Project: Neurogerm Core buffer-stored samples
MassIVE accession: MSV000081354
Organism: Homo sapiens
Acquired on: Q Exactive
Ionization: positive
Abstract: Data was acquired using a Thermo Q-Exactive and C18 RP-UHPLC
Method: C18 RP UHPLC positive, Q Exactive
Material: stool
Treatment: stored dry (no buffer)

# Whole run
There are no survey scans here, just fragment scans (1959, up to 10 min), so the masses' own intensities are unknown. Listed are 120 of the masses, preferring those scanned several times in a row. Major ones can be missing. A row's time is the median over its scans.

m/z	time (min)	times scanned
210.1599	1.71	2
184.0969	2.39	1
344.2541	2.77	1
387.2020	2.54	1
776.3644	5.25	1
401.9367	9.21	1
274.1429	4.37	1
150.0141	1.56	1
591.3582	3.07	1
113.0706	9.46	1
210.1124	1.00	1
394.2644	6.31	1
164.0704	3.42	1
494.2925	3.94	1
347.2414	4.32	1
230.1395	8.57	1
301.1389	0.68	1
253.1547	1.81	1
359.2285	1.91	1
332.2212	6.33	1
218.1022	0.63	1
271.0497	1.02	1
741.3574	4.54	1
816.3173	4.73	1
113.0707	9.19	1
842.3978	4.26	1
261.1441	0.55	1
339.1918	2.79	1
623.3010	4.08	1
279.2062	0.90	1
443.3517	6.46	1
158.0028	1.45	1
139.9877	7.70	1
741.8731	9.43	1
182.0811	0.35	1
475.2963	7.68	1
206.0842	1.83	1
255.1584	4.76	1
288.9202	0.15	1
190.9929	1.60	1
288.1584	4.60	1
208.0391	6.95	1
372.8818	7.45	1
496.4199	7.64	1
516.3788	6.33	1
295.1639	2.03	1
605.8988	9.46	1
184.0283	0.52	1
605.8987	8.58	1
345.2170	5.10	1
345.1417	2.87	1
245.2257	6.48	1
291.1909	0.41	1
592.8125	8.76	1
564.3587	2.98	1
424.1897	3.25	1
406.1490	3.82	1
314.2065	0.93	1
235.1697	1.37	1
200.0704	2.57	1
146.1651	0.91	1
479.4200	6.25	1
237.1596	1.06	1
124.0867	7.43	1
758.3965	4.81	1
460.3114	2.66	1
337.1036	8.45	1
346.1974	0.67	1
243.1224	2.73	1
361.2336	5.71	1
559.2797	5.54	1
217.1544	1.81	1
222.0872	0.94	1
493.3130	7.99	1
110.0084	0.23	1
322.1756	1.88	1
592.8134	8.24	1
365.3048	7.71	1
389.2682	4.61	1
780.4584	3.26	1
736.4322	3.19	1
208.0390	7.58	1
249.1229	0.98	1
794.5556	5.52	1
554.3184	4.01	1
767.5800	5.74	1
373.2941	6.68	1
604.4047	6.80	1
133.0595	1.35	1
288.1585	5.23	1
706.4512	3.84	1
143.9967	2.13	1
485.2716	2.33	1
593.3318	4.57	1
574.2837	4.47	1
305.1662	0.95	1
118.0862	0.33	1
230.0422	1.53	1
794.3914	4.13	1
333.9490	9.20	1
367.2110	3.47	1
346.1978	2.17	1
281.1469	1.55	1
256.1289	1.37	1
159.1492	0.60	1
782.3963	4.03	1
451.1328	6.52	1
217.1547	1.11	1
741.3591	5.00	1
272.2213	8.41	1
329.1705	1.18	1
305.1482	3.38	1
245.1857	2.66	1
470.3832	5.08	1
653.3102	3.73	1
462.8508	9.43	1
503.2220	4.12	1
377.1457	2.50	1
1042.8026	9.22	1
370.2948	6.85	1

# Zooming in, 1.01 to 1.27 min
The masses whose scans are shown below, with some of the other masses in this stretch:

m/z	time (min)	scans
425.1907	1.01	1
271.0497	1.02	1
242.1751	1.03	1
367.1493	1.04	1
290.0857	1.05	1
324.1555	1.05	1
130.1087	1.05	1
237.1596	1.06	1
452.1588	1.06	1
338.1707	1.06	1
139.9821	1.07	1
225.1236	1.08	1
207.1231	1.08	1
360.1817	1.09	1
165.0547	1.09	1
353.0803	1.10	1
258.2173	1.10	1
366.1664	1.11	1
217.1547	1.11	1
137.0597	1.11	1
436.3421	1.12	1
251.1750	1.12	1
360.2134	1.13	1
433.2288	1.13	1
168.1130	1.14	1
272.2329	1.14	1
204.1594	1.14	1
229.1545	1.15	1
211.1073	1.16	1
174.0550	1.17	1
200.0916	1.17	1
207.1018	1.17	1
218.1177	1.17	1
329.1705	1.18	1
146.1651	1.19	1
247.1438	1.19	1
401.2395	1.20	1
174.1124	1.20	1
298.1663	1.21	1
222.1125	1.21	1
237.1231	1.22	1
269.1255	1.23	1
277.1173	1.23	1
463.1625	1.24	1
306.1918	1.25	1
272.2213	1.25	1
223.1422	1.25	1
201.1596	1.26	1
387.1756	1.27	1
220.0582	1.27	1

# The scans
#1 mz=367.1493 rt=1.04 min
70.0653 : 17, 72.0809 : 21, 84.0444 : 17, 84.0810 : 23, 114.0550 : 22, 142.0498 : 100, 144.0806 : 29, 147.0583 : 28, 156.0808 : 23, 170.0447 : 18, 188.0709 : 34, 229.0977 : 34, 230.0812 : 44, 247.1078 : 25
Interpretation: Tentative composition C17H23N2O7+. (p = 0.72).
Annotated peaks:
  70.0653 = C4H8N+
  72.0809 = C4H10N+
  84.0444 = C4H6NO+
  84.0810 = C5H10N+
  114.0550 = C5H8NO2+
  142.0498 = C6H8NO3+
  144.0806 = C10H10N+
  156.0808 = C11H10N+
  170.0447 = C7H8NO4+ (C10H15NO3 lost)
  188.0709 = C11H10NO2+ (C6H13NO5 lost)
  229.0977 = C13H13N2O2+ (C4H10O5 lost)
  230.0812 = C13H12NO3+ (C4H11NO4 lost)
  247.1078 = C13H15N2O3+ (C4H8O4 lost)

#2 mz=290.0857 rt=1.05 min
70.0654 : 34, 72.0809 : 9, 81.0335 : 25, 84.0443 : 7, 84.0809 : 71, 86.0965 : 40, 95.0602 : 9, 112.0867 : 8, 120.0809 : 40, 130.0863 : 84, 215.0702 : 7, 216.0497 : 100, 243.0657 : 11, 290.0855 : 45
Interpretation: Tentative formulas, best first: C11H16NO8+ 0.36. By mass alone: 130.0863 C6H12NO2+, 120.0809 C8H10N+, 112.0867 C5H10N3+, 95.0602 C5H7N2+, 86.0965 C5H12N+, 84.0809 C5H10N+, 84.0443 C4H6NO+, 81.0335 C5H5O+, 72.0809 C4H10N+, 70.0654 C4H8N+.

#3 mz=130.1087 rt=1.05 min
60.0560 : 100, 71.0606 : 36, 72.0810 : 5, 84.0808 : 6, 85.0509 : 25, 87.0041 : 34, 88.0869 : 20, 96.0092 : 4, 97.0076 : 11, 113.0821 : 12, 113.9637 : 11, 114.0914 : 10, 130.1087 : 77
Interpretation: Ion C4H12N5+, likely [M+H]+ of C4H11N5; structure open. (p = 0.97).
Annotated peaks:
  71.0606 = C3H7N2+ (CH5N3 lost)
  88.0869 = C3H10N3+ (CH2N2 lost)
  113.0821 = C4H9N4+ (NH3 lost)
  130.1087 = C4H12N5+ (precursor)

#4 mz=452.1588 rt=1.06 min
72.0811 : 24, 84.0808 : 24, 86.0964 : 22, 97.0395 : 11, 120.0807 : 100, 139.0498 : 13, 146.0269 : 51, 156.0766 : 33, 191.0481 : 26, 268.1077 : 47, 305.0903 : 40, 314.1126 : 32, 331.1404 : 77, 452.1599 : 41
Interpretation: Composition C19H26N5O6S+; not identified further. (p = 0.92).
Annotated peaks:
  72.0811 = C4H10N+
  84.0808 = C5H10N+
  86.0964 = C5H12N+
  97.0395 = C4H5N2O+
  120.0807 = C8H10N+
  139.0498 = C6H7N2O2+
  146.0269 = C5H8NO2S+
  156.0766 = C6H10N3O2+
  305.0903 = C10H17N4O5S+ (C9H9NO lost)
  331.1404 = C16H19N4O4+ (C3H7NO2S lost)
  452.1599 = C19H26N5O6S+ (precursor)

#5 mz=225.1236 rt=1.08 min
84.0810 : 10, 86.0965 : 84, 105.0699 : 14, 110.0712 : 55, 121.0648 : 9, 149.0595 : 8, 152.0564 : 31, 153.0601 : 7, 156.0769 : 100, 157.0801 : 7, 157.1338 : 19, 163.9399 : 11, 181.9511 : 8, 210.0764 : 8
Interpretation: Tentative composition C11H17N2O3+. A better scan would help confirm this.

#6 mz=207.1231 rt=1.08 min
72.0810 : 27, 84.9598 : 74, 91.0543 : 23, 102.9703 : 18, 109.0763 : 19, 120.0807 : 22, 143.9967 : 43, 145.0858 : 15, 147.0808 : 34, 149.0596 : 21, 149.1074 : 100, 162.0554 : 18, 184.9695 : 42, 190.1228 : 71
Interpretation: By mass alone: 149.1074 C9H13N2+, 145.0858 C7H13O3+, 120.0807 C8H10N+, 109.0763 C6H9N2+, 72.0810 C4H10N+.

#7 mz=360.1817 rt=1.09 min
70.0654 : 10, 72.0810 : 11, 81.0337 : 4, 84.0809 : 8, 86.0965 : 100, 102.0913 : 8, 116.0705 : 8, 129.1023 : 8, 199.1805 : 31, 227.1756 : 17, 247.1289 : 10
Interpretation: By mass alone: 129.1023 C6H13N2O+, 116.0705 C5H10NO2+, 102.0913 C5H12NO+, 86.0965 C5H12N+, 84.0809 C5H10N+, 72.0810 C4H10N+, 70.0654 C4H8N+.

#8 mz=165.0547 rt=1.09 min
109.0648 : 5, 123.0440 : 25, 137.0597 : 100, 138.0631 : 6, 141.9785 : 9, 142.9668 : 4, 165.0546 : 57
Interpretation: Composition C9H9O3+; not identified further. (p = 1.00).
Annotated peaks:
  109.0648 = C7H9O+ (C2O2 lost)
  123.0440 = C7H7O2+ (C2H2O lost)
  137.0597 = C8H9O2+ (CO lost)
  165.0546 = C9H9O3+ (precursor)

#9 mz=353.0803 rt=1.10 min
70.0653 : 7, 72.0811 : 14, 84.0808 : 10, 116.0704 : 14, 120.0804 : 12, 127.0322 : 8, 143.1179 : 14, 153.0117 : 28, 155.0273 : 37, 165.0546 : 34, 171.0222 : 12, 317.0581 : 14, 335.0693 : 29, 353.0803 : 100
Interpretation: Tentative formulas, best first: C15H17N2O6S+ 0.55. The first would be C15H16N2O6S as [M+H]+. Under C15H17N2O6S+: assigned ions: 335.0693 C15H15N2O5S+, 317.0581 C15H13N2O4S+, 165.0546 C9H9O3+, 155.0273 C6H7N2OS+, 153.0117 C6H5N2OS+, 127.0322 C5H7N2S+, 120.0804 C8H10N+, 116.0704 C5H10NO2+, 84.0808 C5H10N+, 72.0811 C4H10N+, 70.0653 C4H8N+. Precursor loses H2O to 335.0693.

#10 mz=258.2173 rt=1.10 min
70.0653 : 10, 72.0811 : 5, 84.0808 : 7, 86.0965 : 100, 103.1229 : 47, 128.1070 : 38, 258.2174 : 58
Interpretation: Ion C13H28N3O2+, likely [M+H]+ of C13H27N3O2; structure open. (p = 0.96). Likely class: Carboxylic acids and derivatives.
Annotated peaks:
  70.0653 = C4H8N+ (C9H20N2O2 lost)
  72.0811 = C4H10N+ (C9H18N2O2 lost)
  84.0808 = C5H10N+ (C8H18N2O2 lost)
  86.0965 = C5H12N+ (C8H16N2O2 lost)
  103.1229 = C5H15N2+ (C8H13NO2 lost)
  128.1070 = C7H14NO+ (C6H14N2O lost)
  258.2174 = C13H28N3O2+ (precursor)
Structure candidates for C13H27N3O2 [M+H]+, most likely first:
  CC(=O)NC(CC(C)C)C(=O)NCCCCCN (in silico): 0.10
  CCC(C)C(NC(C)=O)C(=O)NCCCCCN (in silico): 0.08
  none of these: 0.82

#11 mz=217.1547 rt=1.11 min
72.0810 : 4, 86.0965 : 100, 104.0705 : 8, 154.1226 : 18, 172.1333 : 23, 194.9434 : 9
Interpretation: Ion C10H21N2O3+, likely [M+H]+ of C10H20N2O3; structure open. (p = 0.97). Likely class: Carboxylic acids and derivatives.
Annotated peaks:
  72.0810 = C4H10N+ (C6H11NO3 lost)
  86.0965 = C5H12N+ (C5H9NO3 lost)
  104.0705 = C4H10NO2+ (C6H11NO lost)
  154.1226 = C9H16NO+ (CH5NO2 lost)
  172.1333 = C9H18NO2+ (CH3NO lost)

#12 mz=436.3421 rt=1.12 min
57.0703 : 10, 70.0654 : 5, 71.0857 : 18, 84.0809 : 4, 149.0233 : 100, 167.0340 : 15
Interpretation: Ion C26H46NO4+, likely [M+NH4]+ of C26H42O4; structure open. (p = 0.99). Likely class: Benzene and substituted derivatives.
Annotated peaks:
  57.0703 = C4H9+
  71.0857 = C5H11+
  149.0233 = C8H5O3+
  167.0340 = C8H7O4+

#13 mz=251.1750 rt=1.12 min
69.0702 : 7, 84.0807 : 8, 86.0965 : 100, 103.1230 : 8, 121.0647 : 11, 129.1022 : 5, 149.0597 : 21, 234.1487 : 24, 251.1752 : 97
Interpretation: Ion C14H23N2O2+, likely [M+H]+ of C14H22N2O2; structure open. (p = 0.96).
Annotated peaks:
  69.0702 = C5H9+ (C9H14N2O2 lost)
  84.0807 = C5H10N+ (C9H13NO2 lost)
  86.0965 = C5H12N+ (C9H11NO2 lost)
  103.1230 = C5H15N2+ (C9H8O2 lost)
  121.0647 = C8H9O+ (C6H14N2O lost)
  129.1022 = C6H13N2O+ (C8H10O lost)
  149.0597 = C9H9O2+ (C5H14N2 lost)
  234.1487 = C14H20NO2+ (NH3 lost)
  251.1752 = C14H23N2O2+ (precursor)
Structure candidates for C14H22N2O2 [M+H]+, most likely first:
  NCCCCCNC(=O)CCc1ccccc1O (in silico): 0.14
  NCCCCCNC(=O)CCc1ccc(O)cc1 (in silico): 0.07
  none of these: 0.79

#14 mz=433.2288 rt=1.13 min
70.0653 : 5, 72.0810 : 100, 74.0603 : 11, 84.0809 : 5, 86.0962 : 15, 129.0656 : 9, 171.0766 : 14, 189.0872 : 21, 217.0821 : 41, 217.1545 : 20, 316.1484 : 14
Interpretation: Ion C18H33N4O8+, likely [M+H]+ of C18H32N4O8; structure open. (p = 1.00). Likely class: Polypeptides.
Annotated peaks:
  70.0653 = C4H8N+
  72.0810 = C4H10N+
  74.0603 = C3H8NO+
  84.0809 = C5H10N+
  86.0962 = C5H12N+
  129.0656 = C5H9N2O2+
  171.0766 = C7H11N2O3+
  189.0872 = C7H13N2O4+
  217.0821 = C8H13N2O5+
  217.1545 = C10H21N2O3+
Structure candidates for C18H32N4O8 [M+H]+, most likely first:
  CC(C)C(NC(=O)C(NC(=O)C(CC(=O)O)NC(=O)C(N)C(C)O)C(C)C)C(=O)O (in silico): 0.12
  none of these: 0.88

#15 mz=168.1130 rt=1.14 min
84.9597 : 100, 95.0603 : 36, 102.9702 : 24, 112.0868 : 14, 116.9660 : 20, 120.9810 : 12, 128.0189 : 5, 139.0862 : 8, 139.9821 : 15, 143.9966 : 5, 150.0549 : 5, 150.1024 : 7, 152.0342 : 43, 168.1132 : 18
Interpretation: Ion C8H14N3O+, likely [M+H]+ of C8H13N3O; structure open. Much of the strong signal is not assigned to this ion.

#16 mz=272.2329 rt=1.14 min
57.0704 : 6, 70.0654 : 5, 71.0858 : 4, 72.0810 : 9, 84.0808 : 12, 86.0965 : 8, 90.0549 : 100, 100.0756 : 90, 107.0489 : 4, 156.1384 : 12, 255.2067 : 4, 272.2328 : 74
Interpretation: Ion C14H30N3O2+, likely [M+H]+ of C14H29N3O2; structure open. (p = 0.76).
Annotated peaks:
  57.0704 = C4H9+
  70.0654 = C4H8N+
  71.0858 = C5H11+
  72.0810 = C4H10N+
  84.0808 = C5H10N+ (C9H20N2O2 lost)
  86.0965 = C5H12N+ (C9H18N2O2 lost)
  90.0549 = C3H8NO2+ (C11H22N2 lost)
  100.0756 = C5H10NO+ (C9H20N2O lost)
  107.0489 = C7H7O+
  156.1384 = C9H18NO+ (C5H12N2O lost)
  255.2067 = C14H27N2O2+ (NH3 lost)
  272.2328 = C14H30N3O2+ (precursor)

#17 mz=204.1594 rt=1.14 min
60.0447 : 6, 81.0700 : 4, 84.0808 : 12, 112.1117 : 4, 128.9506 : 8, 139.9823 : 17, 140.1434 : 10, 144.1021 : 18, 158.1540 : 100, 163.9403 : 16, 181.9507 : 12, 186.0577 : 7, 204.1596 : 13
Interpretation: Composition C10H22NO3+; not identified further. A better scan would help confirm this. (p = 0.94).
Annotated peaks:
  60.0447 = C2H6NO+ (C8H16O2 lost)
  81.0700 = C6H9+
  84.0808 = C5H10N+ (C5H12O3 lost)
  112.1117 = C7H14N+ (C3H8O3 lost)
  140.1434 = C9H18N+ (CH2O2 + H2O lost)
  144.1021 = C7H14NO2+ (C3H8O lost)
  158.1540 = C9H20NO+ (CH2O2 lost)
  204.1596 = C10H22NO3+ (precursor)

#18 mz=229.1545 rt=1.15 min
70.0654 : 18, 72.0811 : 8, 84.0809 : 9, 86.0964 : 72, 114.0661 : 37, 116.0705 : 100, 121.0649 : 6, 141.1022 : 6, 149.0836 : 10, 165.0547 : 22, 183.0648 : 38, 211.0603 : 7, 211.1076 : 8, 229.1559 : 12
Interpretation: Ion C11H21N2O3+, likely [M+H]+ of C11H20N2O3; structure open. (p = 0.93). Likely class: Carboxylic acids and derivatives.
Annotated peaks:
  70.0654 = C4H8N+ (C7H13NO3 lost)
  72.0811 = C4H10N+ (C7H11NO3 lost)
  84.0809 = C5H10N+ (C6H11NO3 lost)
  86.0964 = C5H12N+ (C6H9NO3 lost)
  116.0705 = C5H10NO2+ (C6H11NO lost)
  121.0649 = C8H9O+
  141.1022 = C7H13N2O+ (C4H8O2 lost)
  229.1559 = C11H21N2O3+ (precursor)
Structure candidates for C11H20N2O3 [M+H]+, most likely first:
  Leucylproline, CC(C)CC(N)C(=O)N1CCCC1C(=O)O: 0.20
  H-Ile-Pro-OH, CCC(C)C(N)C(=O)N1CCCC1C(=O)O: 0.07
  none of these: 0.73

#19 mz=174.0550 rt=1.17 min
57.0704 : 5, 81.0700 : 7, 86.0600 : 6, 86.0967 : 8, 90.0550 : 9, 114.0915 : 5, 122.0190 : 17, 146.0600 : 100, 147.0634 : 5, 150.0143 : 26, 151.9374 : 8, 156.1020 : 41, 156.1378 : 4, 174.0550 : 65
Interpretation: Ion C10H8NO2+, likely [M+H]+ of C10H7NO2; structure open. (p = 0.94).
Annotated peaks:
  146.0600 = C9H8NO+ (CO lost)
  174.0550 = C10H8NO2+ (precursor)
Structure candidates for C10H7NO2 [M+H]+, most likely first:
  2-quinolinecarboxylic acid, O=C(O)c1ccc2ccccc2n1: 0.46
  none of these: 0.54

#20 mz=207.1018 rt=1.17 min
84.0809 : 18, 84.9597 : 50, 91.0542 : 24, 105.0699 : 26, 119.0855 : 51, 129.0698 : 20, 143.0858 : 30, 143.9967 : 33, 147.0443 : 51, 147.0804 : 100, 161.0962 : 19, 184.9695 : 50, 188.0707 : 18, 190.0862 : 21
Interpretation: Precursor loses CH2O2 to 161.0962, C2H4O2 to 147.0804, CH2O2 + H2O to 143.0858. By mass alone: 143.0858 C11H11+, 129.0698 C10H9+, 119.0855 C9H11+, 105.0699 C8H9+, 91.0542 C7H7+, 84.0809 C5H10N+.

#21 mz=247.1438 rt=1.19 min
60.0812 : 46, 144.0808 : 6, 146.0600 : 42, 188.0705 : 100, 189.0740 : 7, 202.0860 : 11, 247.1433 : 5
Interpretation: [M+H]+, C14H18N2O2, c1ccc2c(CC(C(=O)[O-])[N+](C)(C)C)c[nH]c2c1, Hypaphorine [level 2] Isomers are not excluded.
Annotated peaks:
  60.0812 = C3H10N+ protonated trimethylamine
  144.0808 = C10H10N+ (C4H9NO2 lost)
  146.0600 = C9H8NO+ (C5H11NO lost)
  188.0705 = C11H10NO2+ (C3H9N lost)
  247.1433 = C14H19N2O2+ (precursor)

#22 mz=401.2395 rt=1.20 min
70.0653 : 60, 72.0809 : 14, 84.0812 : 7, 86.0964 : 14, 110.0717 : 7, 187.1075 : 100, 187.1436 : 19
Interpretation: Ion C18H33N4O6+, likely [M+H]+ of C18H32N4O6; structure open. (p = 0.98). Likely class: Polypeptides.
Annotated peaks:
  70.0653 = C4H8N+
  72.0809 = C4H10N+
  84.0812 = C5H10N+
  86.0964 = C5H12N+
  110.0717 = C5H8N3+
  187.1075 = C8H15N2O3+
  187.1436 = C9H19N2O2+
Structure candidates for C18H32N4O6 [M+H]+, most likely first:
  CCC(C)C(NC(=O)C(N)C(C)O)C(=O)N1CCCC1C(=O)NC(C)C(=O)O (in silico): 0.08
  CC(C)CC(NC(=O)C(N)C(C)O)C(=O)N1CCCC1C(=O)NC(C)C(=O)O (in silico): 0.06
  none of these: 0.86

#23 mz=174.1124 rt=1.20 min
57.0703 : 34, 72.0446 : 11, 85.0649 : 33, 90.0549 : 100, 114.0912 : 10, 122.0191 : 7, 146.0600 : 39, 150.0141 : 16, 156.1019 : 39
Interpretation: Ion C8H16NO3+, likely [M+H]+ of C8H15NO3; structure open. (p = 0.98).
Annotated peaks:
  57.0703 = C4H9+ (C4H7NO3 lost)
  72.0446 = C3H6NO+ (C5H10O2 lost)
  85.0649 = C5H9O+ (C3H7NO2 lost)
  90.0549 = C3H8NO2+ (C5H8O lost)
  114.0912 = C6H12NO+ (C2H4O2 lost)
  156.1019 = C8H14NO2+ (H2O lost)

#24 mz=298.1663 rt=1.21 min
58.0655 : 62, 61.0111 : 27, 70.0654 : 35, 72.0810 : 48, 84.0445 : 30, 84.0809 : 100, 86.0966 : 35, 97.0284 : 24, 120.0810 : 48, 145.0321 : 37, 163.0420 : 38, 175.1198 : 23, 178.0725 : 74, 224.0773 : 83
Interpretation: By mass alone: 120.0810 C8H10N+, 97.0284 C5H5O2+, 86.0966 C5H12N+, 84.0809 C5H10N+, 84.0445 C4H6NO+, 72.0810 C4H10N+, 70.0654 C4H8N+, 58.0655 C3H8N+.

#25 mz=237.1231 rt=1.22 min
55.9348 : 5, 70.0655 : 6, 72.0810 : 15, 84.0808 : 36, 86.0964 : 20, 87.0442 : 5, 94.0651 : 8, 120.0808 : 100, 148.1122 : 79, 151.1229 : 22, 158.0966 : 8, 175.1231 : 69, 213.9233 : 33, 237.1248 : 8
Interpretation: Composition C12H17N2O3+; not identified further. (p = 0.99).
Annotated peaks:
  70.0655 = C4H8N+ (C8H9NO3 lost)
  72.0810 = C4H10N+ (C8H7NO3 lost)
  84.0808 = C5H10N+ (C7H7NO3 lost)
  86.0964 = C5H12N+ (C7H5NO3 lost)
  87.0442 = C4H7O2+ (C8H10N2O lost)
  94.0651 = C6H8N+ (C6H9NO3 lost)
  120.0808 = C8H10N+ (C4H7NO3 lost)
  148.1122 = C10H14N+ (C2H3NO3 lost)
  151.1229 = C9H15N2+ (C3H2O3 lost)
  158.0966 = C11H12N+ (CH5NO3 lost)
  175.1231 = C11H15N2+ (CH2O3 lost)
  237.1248 = C12H17N2O3+ (precursor)

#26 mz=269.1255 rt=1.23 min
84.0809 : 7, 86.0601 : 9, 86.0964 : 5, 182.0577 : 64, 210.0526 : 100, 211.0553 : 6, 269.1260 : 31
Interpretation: Elutes with scan 21, and the two masses fit one molecule, C14H18N2O2, as [M+H]+ there and [M+Na]+ here. That would make the ion C14H18N2NaO2+.
Annotated peaks:
  84.0809 = C5H10N+ (C9H8NNaO2 lost)
  86.0601 = C4H8NO+ (C10H10NNaO lost)
  86.0964 = C5H12N+ (C9H6NNaO2 lost)
  182.0577 = C10H9NNaO+ (C4H9NO lost)
  210.0526 = C11H9NNaO2+ (C3H9N lost)
  269.1260 = C14H18N2NaO2+ (precursor)

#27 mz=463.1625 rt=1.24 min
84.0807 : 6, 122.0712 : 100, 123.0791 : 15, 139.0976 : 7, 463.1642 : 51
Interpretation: By mass alone: 139.0976 C6H11N4+, 122.0712 C6H8N3+, 84.0807 C5H10N+.

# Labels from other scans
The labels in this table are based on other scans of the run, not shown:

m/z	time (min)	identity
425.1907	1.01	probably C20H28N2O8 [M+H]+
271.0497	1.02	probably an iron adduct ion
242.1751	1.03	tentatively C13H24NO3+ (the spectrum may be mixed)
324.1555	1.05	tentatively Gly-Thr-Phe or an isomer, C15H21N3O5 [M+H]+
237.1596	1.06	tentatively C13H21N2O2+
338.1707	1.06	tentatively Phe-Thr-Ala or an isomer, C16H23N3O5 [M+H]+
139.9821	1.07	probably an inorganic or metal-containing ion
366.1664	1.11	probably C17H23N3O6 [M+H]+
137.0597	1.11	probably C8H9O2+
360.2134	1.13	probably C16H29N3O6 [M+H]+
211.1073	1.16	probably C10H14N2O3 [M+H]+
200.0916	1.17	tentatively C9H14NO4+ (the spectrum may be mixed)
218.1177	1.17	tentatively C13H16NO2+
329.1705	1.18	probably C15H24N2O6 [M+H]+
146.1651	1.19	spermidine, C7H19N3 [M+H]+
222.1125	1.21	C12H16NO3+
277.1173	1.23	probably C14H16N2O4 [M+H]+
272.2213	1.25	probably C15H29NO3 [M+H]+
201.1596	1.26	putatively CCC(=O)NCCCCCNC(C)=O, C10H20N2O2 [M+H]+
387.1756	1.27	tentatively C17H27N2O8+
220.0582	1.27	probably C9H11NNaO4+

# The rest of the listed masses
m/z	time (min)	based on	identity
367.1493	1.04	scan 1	tentatively C17H23N2O7+
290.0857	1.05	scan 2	not assigned
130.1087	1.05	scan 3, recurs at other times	probably C4H11N5 [M+H]+ (perhaps background, or a peak's tail)
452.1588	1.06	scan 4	C19H26N5O6S+
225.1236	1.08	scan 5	tentatively C11H17N2O3+
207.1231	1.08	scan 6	not assigned
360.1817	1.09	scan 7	not assigned
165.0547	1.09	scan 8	C9H9O3+
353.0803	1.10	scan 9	not assigned
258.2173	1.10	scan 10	probably C13H27N3O2 [M+H]+
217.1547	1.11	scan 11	probably C10H20N2O3 [M+H]+
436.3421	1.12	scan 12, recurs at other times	probably C26H42O4 [M+NH4]+ (perhaps background, or a peak's tail)
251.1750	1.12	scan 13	probably C14H22N2O2 [M+H]+
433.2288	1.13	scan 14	probably C18H32N4O8 [M+H]+
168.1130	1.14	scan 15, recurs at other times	probably C8H13N3O [M+H]+ (the spectrum may be mixed) (perhaps background, or a peak's tail)
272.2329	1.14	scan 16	probably C14H29N3O2 [M+H]+
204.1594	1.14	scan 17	probably C10H22NO3+
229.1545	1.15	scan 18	probably C11H20N2O3 [M+H]+
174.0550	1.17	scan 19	probably C10H7NO2 [M+H]+
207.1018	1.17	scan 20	not assigned
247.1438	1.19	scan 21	putatively Hypaphorine, C14H18N2O2 [M+H]+
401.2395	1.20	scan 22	probably C18H32N4O6 [M+H]+
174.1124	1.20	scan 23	probably C8H15NO3 [M+H]+
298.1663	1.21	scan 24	not assigned
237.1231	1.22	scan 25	C12H17N2O3+
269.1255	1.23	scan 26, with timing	probably [M+Na]+ of the molecule that gives 247.1438 (putatively Hypaphorine)
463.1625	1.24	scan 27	not assigned
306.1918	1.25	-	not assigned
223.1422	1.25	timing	probably [M+Na]+ of the molecule that gives 201.1596 (putatively CCC(=O)NCCCCCNC(C)=O)

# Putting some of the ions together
- At 1.19 min, 2 masses probably come from one molecule, putatively Hypaphorine (C14H18N2O2): 247.1438 [M+H]+ and 269.1255 [M+Na]+.
- At 1.26 min, 2 masses probably come from one molecule, putatively CCC(=O)NCCCCCNC(C)=O (C10H20N2O2): 201.1596 [M+H]+ and 223.1422 [M+Na]+.